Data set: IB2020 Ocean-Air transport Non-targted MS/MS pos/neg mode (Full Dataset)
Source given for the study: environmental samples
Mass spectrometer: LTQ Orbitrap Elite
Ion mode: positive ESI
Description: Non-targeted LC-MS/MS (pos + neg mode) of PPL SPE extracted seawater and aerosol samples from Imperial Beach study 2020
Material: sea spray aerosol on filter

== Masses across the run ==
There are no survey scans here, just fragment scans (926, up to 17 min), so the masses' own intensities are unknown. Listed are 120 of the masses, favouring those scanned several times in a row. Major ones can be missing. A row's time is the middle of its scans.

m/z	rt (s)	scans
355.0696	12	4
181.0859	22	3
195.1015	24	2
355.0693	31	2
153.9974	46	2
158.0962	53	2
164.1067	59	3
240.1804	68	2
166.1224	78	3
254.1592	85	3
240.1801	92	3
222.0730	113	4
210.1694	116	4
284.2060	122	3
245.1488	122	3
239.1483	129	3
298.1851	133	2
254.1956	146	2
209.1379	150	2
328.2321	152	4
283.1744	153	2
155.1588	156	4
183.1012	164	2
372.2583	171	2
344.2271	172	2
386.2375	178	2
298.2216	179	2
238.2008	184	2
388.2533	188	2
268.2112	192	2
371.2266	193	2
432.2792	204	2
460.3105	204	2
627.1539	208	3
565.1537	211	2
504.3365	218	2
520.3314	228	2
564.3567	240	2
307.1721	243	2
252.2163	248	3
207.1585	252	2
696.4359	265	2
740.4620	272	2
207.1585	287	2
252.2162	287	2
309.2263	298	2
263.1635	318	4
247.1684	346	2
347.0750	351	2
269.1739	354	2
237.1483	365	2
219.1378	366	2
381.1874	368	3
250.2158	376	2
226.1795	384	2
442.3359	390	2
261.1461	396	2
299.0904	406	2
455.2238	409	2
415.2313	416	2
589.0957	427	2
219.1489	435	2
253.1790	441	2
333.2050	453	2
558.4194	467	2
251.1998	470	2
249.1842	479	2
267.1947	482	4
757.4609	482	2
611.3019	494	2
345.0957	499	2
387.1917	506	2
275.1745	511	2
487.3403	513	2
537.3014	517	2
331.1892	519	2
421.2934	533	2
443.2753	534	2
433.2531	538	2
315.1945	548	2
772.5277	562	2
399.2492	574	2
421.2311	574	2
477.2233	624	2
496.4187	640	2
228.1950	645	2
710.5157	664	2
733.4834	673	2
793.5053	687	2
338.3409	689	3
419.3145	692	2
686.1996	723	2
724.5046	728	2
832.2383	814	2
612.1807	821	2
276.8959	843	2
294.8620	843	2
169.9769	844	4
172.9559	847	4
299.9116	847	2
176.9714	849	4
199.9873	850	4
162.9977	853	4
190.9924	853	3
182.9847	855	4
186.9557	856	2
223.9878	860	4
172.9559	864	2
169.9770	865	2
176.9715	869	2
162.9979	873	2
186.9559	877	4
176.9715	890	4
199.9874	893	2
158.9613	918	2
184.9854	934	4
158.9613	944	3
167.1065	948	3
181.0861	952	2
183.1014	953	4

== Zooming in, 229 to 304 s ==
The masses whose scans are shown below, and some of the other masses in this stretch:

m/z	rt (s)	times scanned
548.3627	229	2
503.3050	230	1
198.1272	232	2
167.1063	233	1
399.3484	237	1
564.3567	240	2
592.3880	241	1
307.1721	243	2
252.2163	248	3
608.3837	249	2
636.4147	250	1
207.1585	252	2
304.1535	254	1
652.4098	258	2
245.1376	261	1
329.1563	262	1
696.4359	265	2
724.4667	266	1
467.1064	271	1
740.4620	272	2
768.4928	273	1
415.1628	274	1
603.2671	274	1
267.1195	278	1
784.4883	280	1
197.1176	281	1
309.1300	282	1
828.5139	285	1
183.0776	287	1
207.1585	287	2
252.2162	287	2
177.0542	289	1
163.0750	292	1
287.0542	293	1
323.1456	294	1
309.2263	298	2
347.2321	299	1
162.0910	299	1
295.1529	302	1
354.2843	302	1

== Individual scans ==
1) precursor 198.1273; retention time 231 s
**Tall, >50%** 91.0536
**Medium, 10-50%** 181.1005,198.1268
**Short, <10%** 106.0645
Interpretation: Ion formula C14H16N+; adduct and structure open. Confidence 1.00. Class: Benzene and substituted derivatives.
Annotated peaks:
- m/z 91.0536 C7H7+
- m/z 106.0645 C7H8N+
- m/z 181.1005 C14H13+
- m/z 198.1268 precursor

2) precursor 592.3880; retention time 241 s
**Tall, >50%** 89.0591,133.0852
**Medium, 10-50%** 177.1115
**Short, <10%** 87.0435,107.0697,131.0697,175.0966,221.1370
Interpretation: C26H58NO13+; most likely C26H54O13 as [M+NH4]+. No structure assigned. Confidence 0.76. Class: Organooxygen compounds.
Chance of each structure for C26H54O13 [M+NH4]+:
- CCOCCOCCOCCOCCOCCOCCOCCOCCOCCOCCOCCOCCO 43%
- OCCOCCOCCOCCOCCOCCCCOCCOCCOCCOCCOCCOCCO 5%
- none of these 52%
Annotated peaks:
- m/z 87.0435 C4H7O2+
- m/z 89.0591 C4H9O2+
- m/z 107.0697 C4H11O3+
- m/z 131.0697 C6H11O3+
- m/z 133.0852 C6H13O3+
- m/z 177.1115 C8H17O4+

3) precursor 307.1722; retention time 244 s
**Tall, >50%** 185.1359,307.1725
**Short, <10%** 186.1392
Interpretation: Tentative formulas, best first: C18H27O2S+ 0.46. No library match.

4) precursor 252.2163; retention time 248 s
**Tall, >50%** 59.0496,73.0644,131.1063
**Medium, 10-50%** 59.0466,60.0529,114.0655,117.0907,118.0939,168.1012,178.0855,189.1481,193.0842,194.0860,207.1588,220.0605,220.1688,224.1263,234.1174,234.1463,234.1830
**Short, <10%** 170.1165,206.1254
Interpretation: C12H30NO4+; most likely C12H26O4 as [M+NH4]+. No structure assigned. Confidence 0.72.
Chance of each structure for C12H26O4 [M+NH4]+:
- 1-ethoxy-2-[2-(2-methoxypropoxy)propoxy]propane, CCOCC(C)OCC(C)OCC(C)OC 6%
- 2-[2-(2-ethoxypropoxy)propoxy]-1-methoxypropane, CCOC(C)COC(C)COC(C)COC 5%
- none of these 89%
Annotated peaks:
- m/z 59.0496 C3H7O+
- m/z 73.0644 C4H9O+
- m/z 117.0907 C6H13O2+
- m/z 131.1063 C7H15O2+
- m/z 189.1481 C10H21O3+
- m/z 207.1588 C10H23O4+

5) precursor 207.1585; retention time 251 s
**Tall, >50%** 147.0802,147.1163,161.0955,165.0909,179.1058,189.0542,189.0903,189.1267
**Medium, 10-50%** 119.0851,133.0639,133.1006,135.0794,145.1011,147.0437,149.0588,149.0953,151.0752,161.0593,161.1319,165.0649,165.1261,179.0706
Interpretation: Ion formula C10H23O4+; adduct and structure open. This scan alone may not settle the call.

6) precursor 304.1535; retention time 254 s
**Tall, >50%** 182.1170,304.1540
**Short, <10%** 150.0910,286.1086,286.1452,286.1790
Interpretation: Likely Cocaine, COC(=O)C1C(OC(=O)c2ccccc2)CC2CCC1N2C (C17H21NO4, [M+H]+). Confidence 0.88. Class: Benzene and substituted derivatives.
Chance of each structure for C17H21NO4 [M+H]+:
- Cocaine, COC(=O)C1C(OC(=O)c2ccccc2)CC2CCC1N2C 88%
- none of these 12%
Annotated peaks:
- m/z 182.1170 C10H16NO2+ from *C1CC2CCC(C1C(=O)OC)N2C
- m/z 304.1540 precursor

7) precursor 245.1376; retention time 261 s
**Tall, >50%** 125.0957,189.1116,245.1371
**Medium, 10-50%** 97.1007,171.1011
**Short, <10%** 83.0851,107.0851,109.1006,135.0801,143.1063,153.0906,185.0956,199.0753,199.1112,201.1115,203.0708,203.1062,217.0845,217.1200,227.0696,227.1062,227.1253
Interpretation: Ion formula C12H21O5+; adduct and structure open. Confidence 0.98.
Annotated peaks:
- m/z 83.0851 C6H11+
- m/z 97.1007 C7H13+
- m/z 107.0851 C8H11+
- m/z 125.0957 C8H13O+
- m/z 135.0801 C9H11O+
- m/z 143.1063 C8H15O2+
- m/z 153.0906 C9H13O2+
- m/z 171.1011 C9H15O3+
- m/z 189.1116 C9H17O4+
- m/z 245.1371 precursor

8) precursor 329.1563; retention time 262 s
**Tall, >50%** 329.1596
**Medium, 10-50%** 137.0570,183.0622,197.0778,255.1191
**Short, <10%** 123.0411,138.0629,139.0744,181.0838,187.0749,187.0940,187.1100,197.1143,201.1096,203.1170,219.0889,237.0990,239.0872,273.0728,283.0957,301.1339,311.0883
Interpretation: Precursor loses C5H8O4 to 197.1143. Tentative formulas, best first: C14H26NaO7+ 0.21. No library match.

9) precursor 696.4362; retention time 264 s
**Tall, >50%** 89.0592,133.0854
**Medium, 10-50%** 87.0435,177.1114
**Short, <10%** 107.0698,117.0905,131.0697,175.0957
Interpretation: Likely HO-PEG15-OH, OCCOCCOCCOCCOCCOCCOCCOCCOCCOCCOCCOCCOCCOCCOCCO (C30H62O16, [M+NH4]+). Confidence 0.89.
Chance of each structure for C30H62O16 [M+NH4]+:
- HO-PEG15-OH, OCCOCCOCCOCCOCCOCCOCCOCCOCCOCCOCCOCCOCCOCCOCCO 89%
- none of these 11%
Annotated peaks:
- m/z 87.0435 C4H7O2+
- m/z 89.0592 C4H9O2+ from *CCOCCO
- m/z 107.0698 C4H11O3+ from *OCCOCCO
- m/z 131.0697 C6H11O3+
- m/z 133.0854 C6H13O3+ from *CCOCCOCCO
- m/z 177.1114 C8H17O4+ from *CCOCCOCCOCCO

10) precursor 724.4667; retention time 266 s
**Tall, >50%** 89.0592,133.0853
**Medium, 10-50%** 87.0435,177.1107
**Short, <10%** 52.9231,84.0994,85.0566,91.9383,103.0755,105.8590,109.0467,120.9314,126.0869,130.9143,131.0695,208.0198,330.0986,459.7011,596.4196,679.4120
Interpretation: Ion formula probably C32H70NO16+. Confidence 0.59.
Chance of each structure for C32H66O16 [M+NH4]+:
- OCCOCCOCCOCCOCCOCCOCCOCCCCOCCOCCOCCOCCOCCOCCOCCO (in silico) 11%
- CCOCCOCCOCCOCCOCCOCCOCCOCCOCCOCCOCCOCCOCCOCCOCCO 4%
- none of these 85%
Annotated peaks:
- m/z 87.0435 C4H7O2+
- m/z 89.0592 C4H9O2+
- m/z 103.0755 C5H11O2+
- m/z 131.0695 C6H11O3+
- m/z 133.0853 C6H13O3+
- m/z 177.1107 C8H17O4+

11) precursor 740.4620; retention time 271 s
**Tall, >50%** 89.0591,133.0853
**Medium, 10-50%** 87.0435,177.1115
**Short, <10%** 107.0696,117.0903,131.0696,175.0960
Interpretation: Likely HO-PEG16-OH, OCCOCCOCCOCCOCCOCCOCCOCCOCCOCCOCCOCCOCCOCCOCCOCCO (C32H66O17, [M+NH4]+). Confidence 0.84.
Chance of each structure for C32H66O17 [M+NH4]+:
- HO-PEG16-OH, OCCOCCOCCOCCOCCOCCOCCOCCOCCOCCOCCOCCOCCOCCOCCOCCO 84%
- none of these 16%
Annotated peaks:
- m/z 87.0435 C4H7O2+
- m/z 89.0591 C4H9O2+ from *CCOCCO
- m/z 107.0696 C4H11O3+ from *OCCOCCO
- m/z 131.0696 C6H11O3+
- m/z 133.0853 C6H13O3+ from *CCOCCOCCO
- m/z 177.1115 C8H17O4+ from *CCOCCOCCOCCO

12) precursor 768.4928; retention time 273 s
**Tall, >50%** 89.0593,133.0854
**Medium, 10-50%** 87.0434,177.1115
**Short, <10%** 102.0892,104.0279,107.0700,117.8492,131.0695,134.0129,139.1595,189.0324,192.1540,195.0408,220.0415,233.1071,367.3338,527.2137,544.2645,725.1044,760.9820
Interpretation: C34H74NO17+; most likely C34H70O17 as [M+NH4]+. No structure assigned. Confidence 0.81.
Chance of each structure for C34H70O17 [M+NH4]+:
- CCOCCOCCOCCOCCOCCOCCOCCOCCOCCOCCOCCOCCOCCOCCOCCOCCO (in silico) 14%
- none of these 86%
Annotated peaks:
- m/z 87.0434 C4H7O2+
- m/z 89.0593 C4H9O2+
- m/z 107.0700 C4H11O3+
- m/z 131.0695 C6H11O3+
- m/z 133.0854 C6H13O3+
- m/z 177.1115 C8H17O4+
- m/z 367.3338 C27H43+

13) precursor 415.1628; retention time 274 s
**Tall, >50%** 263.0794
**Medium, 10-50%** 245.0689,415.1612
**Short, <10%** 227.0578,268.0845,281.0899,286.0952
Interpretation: Likely metal adduct ion. Confidence 0.54.

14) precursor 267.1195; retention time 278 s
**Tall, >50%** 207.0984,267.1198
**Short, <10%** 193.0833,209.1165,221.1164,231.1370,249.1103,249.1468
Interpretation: Ion formula probably C12H20NaO5+. May be an in-source fragment. Confidence 0.65.
Annotated peaks:
- m/z 207.0984 C10H16NaO3+
- m/z 267.1198 precursor

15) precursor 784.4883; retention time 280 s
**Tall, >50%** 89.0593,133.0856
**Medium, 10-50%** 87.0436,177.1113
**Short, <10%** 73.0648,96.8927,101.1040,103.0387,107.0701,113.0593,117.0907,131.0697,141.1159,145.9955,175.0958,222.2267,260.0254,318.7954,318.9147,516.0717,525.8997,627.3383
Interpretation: Likely HO-PEG17-OH, OCCOCCOCCOCCOCCOCCOCCOCCOCCOCCOCCOCCOCCOCCOCCOCCOCCO (C34H70O18, [M+NH4]+). Confidence 0.86.
Chance of each structure for C34H70O18 [M+NH4]+:
- HO-PEG17-OH, OCCOCCOCCOCCOCCOCCOCCOCCOCCOCCOCCOCCOCCOCCOCCOCCOCCO 86%
- none of these 14%
Annotated peaks:
- m/z 87.0436 C4H7O2+
- m/z 89.0593 C4H9O2+ from *CCOCCO
- m/z 103.0387 C4H7O3+
- m/z 107.0701 C4H11O3+ from *OCCOCCO
- m/z 113.0593 C6H9O2+
- m/z 117.0907 C6H13O2+
- m/z 131.0697 C6H11O3+
- m/z 133.0856 C6H13O3+ from *CCOCCOCCO
- m/z 175.0958 C8H15O4+
- m/z 177.1113 C8H17O4+ from *CCOCCOCCOCCO

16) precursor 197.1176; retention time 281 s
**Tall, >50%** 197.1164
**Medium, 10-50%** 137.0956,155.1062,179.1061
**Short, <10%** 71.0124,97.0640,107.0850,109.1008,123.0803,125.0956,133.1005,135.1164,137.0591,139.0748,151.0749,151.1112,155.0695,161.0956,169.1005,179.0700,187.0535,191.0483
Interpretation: C11H17O3+; most likely C11H16O3 as [M+H]+. No structure assigned. Confidence 0.90.
Chance of each structure for C11H16O3 [M+H]+:
- Loliolide, CC1(C)CC(O)CC2(C)OC(=O)C=C12 24%
- none of these 76%
Annotated peaks:
- m/z 71.0124 C3H3O2+
- m/z 97.0640 C6H9O+
- m/z 107.0850 C8H11+
- m/z 109.1008 C8H13+
- m/z 123.0803 C8H11O+
- m/z 125.0956 C8H13O+
- m/z 133.1005 C10H13+
- m/z 135.1164 C10H15+
- m/z 137.0591 C8H9O2+
- m/z 137.0956 C9H13O+
- m/z 139.0748 C8H11O2+
- m/z 151.0749 C9H11O2+
- m/z 151.1112 C10H15O+
- m/z 155.0695 C8H11O3+
- m/z 155.1062 C9H15O2+
- m/z 161.0956 C11H13O+
- m/z 179.1061 C11H15O2+
- m/z 197.1164 precursor

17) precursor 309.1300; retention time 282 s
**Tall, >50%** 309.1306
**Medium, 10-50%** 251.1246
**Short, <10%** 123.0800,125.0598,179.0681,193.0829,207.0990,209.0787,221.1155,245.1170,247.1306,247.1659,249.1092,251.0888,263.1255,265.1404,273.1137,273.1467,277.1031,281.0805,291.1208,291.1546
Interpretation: C14H22NaO6+; most likely C14H22O6 as [M+Na]+. No structure assigned. Confidence 0.74.
Annotated peaks:
- m/z 123.0800 C8H11O+
- m/z 125.0598 C7H9O2+
- m/z 179.0681 C8H12NaO3+
- m/z 193.0829 C9H14NaO3+
- m/z 207.0990 C10H16NaO3+
- m/z 221.1155 C13H17O3+
- m/z 249.1092 C12H18NaO4+
- m/z 251.0888 C11H16NaO5+
- m/z 251.1246 C12H20NaO4+
- m/z 263.1255 C13H20NaO4+
- m/z 265.1404 C13H22NaO4+
- m/z 277.1031 C13H18NaO5+
- m/z 309.1306 precursor

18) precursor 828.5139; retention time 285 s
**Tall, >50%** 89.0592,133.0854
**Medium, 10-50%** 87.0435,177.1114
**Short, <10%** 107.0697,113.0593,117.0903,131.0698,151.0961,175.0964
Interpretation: [M+NH4]+ of C36H74O19; best candidate, uncertain: OCCOCCOCCOCCOCCOCCOCCOCCOCCOCCOCCOCCOCCOCCOCCOCCOCCOCCO. Confidence 0.69. Class: Organooxygen compounds.
Chance of each structure for C36H74O19 [M+NH4]+:
- OCCOCCOCCOCCOCCOCCOCCOCCOCCOCCOCCOCCOCCOCCOCCOCCOCCOCCO 69%
- none of these 31%
Annotated peaks:
- m/z 87.0435 C4H7O2+
- m/z 89.0592 C4H9O2+
- m/z 107.0697 C4H11O3+
- m/z 131.0698 C6H11O3+
- m/z 133.0854 C6H13O3+
- m/z 175.0964 C8H15O4+
- m/z 177.1114 C8H17O4+

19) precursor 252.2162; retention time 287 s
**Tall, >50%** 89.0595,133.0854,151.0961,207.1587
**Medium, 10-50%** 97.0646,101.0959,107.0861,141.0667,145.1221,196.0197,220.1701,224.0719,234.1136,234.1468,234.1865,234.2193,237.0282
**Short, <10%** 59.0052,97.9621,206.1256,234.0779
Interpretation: C12H30NO4+; most likely C12H26O4 as [M+NH4]+. No structure assigned. Confidence 0.93. Class: Organooxygen compounds.
Annotated peaks:
- m/z 89.0595 C4H9O2+
- m/z 97.0646 C6H9O+
- m/z 101.0959 C6H13O+
- m/z 107.0861 C8H11+
- m/z 133.0854 C6H13O3+
- m/z 151.0961 C6H15O4+
- m/z 207.1587 C10H23O4+

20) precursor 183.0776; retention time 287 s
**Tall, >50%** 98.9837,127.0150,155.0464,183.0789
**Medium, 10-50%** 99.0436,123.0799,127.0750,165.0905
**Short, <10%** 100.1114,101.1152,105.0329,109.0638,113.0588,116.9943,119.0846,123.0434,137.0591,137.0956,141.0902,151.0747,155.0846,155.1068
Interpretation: [M+H]+ of C6H15O4P; a weak lead is Triethyl phosphate, CCOP(=O)(OCC)OCC or something close to it. This scan alone may not settle the call. Confidence 0.69.
Chance of each structure for C6H15O4P [M+H]+:
- Triethyl phosphate, CCOP(=O)(OCC)OCC 45%
- none of these 55%
Annotated peaks:
- m/z 98.9837 H4O4P+
- m/z 127.0150 C2H8O4P+
- m/z 155.0464 C4H12O4P+
- m/z 183.0789 precursor

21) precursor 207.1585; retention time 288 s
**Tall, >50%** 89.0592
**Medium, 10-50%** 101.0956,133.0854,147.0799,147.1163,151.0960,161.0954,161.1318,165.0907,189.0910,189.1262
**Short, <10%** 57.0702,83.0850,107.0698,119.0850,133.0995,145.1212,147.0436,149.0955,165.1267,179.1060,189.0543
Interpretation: [M+H]+ of C10H22O4; best candidate, uncertain: Triethylene glycol monobutyl ether, CCCCOCCOCCOCCO. Confidence 0.64. Class: Organooxygen compounds.
Chance of each structure for C10H22O4 [M+H]+:
- Triethylene glycol monobutyl ether, CCCCOCCOCCOCCO 64%
- none of these 36%
Annotated peaks:
- m/z 57.0702 C4H9+
- m/z 83.0850 C6H11+
- m/z 89.0592 C4H9O2+
- m/z 101.0956 C6H13O+
- m/z 107.0698 C4H11O3+
- m/z 119.0850 C9H11+
- m/z 133.0854 C6H13O3+
- m/z 145.1212 C8H17O2+
- m/z 151.0960 C6H15O4+

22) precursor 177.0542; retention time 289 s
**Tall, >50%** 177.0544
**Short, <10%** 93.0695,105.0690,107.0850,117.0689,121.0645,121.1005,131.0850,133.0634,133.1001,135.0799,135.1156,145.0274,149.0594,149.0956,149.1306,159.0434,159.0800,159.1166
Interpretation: Ion formula probably C10H9O3+. This spectrum alone may not be enough to confirm it.

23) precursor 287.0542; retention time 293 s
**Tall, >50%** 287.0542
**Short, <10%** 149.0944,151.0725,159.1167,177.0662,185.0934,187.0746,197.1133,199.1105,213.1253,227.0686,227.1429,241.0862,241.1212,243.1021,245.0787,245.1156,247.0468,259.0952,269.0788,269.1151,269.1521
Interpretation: Formula: undetermined. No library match.

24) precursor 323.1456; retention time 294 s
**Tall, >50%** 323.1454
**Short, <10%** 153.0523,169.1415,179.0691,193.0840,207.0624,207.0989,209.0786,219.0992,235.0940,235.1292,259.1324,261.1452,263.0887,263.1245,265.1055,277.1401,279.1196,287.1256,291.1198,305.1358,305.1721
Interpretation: Ion formula probably C15H24NaO6+. This scan alone may not settle the call. Confidence 0.89.
Annotated peaks:
- m/z 153.0523 C6H10NaO3+
- m/z 179.0691 C10H11O3+
- m/z 207.0624 C9H12NaO4+
- m/z 207.0989 C10H16NaO3+
- m/z 209.0786 C9H14NaO4+
- m/z 219.0992 C11H16NaO3+
- m/z 235.0940 C11H16NaO4+
- m/z 235.1292 C12H20NaO3+
- m/z 261.1452 C14H22NaO3+
- m/z 263.0887 C12H16NaO5+
- m/z 263.1245 C13H20NaO4+
- m/z 277.1401 C14H22NaO4+
- m/z 279.1196 C13H20NaO5+
- m/z 291.1198 C14H20NaO5+
- m/z 305.1358 C15H22NaO5+
- m/z 323.1454 precursor

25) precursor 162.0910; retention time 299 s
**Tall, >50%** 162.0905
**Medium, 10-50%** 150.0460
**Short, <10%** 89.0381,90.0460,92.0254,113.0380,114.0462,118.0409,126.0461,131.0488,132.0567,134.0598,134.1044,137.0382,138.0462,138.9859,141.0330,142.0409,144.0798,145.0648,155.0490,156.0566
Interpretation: Ion formula probably C10H12NO+.

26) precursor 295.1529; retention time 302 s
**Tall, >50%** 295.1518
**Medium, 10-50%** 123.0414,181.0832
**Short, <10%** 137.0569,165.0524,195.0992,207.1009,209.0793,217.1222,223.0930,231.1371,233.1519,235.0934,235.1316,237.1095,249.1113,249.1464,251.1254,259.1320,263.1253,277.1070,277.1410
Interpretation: Ion formula probably C16H23O5+. This scan alone may not settle the call.

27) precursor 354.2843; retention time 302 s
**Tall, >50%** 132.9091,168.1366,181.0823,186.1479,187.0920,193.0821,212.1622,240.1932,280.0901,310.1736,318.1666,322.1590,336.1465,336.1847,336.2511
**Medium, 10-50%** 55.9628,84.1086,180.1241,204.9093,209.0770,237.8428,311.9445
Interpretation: Ion formula C17H40NO6+; adduct and structure open. This scan alone may not settle the call.

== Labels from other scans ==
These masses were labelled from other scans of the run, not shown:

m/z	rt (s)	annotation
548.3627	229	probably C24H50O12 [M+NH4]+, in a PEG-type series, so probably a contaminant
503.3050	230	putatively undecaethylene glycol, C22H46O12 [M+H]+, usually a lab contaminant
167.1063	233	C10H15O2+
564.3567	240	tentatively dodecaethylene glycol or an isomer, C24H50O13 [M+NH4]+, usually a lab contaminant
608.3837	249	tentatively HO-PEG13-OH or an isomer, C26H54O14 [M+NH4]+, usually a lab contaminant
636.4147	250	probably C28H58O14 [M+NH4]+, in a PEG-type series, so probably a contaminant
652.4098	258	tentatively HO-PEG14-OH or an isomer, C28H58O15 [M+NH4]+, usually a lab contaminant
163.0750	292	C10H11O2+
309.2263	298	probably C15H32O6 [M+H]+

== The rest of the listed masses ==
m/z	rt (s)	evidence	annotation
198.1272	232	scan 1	C14H16N+
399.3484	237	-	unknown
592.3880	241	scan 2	probably C26H54O13 [M+NH4]+, in a PEG-type series, so probably a contaminant
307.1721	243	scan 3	unknown
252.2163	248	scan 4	probably C12H26O4 [M+NH4]+
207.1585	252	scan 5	probably C10H23O4+
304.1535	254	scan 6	likely Cocaine, C17H21NO4 [M+H]+
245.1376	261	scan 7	C12H21O5+
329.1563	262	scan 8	unknown
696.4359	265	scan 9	likely HO-PEG15-OH, C30H62O16 [M+NH4]+, usually a lab contaminant
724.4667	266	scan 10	tentatively C32H70NO16+
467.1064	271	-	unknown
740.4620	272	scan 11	likely HO-PEG16-OH, C32H66O17 [M+NH4]+, usually a lab contaminant
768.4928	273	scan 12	probably C34H70O17 [M+NH4]+
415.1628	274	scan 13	probably a metal adduct ion
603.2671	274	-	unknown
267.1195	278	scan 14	tentatively C12H20NaO5+
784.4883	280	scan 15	likely HO-PEG17-OH, C34H70O18 [M+NH4]+, usually a lab contaminant
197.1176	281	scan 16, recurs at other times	probably C11H16O3 [M+H]+ (perhaps background, or a peak's tail)
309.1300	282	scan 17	probably C14H22O6 [M+Na]+
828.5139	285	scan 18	tentatively OCCOCCOCCOCCOCCOCCOCCOCCOCCOCCOCCOCCOCCOCCOCCOCCOCCOCCO, C36H74O19 [M+NH4]+, usually a lab contaminant
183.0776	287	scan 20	tentatively Triethyl phosphate or an isomer, C6H15O4P [M+H]+, usually a lab contaminant
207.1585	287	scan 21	tentatively Triethylene glycol monobutyl ether, C10H22O4 [M+H]+, usually a lab contaminant
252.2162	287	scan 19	probably C12H26O4 [M+NH4]+
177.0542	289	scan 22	tentatively C10H9O3+
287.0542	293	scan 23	unknown
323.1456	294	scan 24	tentatively C15H24NaO6+
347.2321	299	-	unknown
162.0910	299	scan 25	tentatively C10H12NO+
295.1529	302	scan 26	tentatively C16H23O5+
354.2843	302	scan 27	probably C17H40NO6+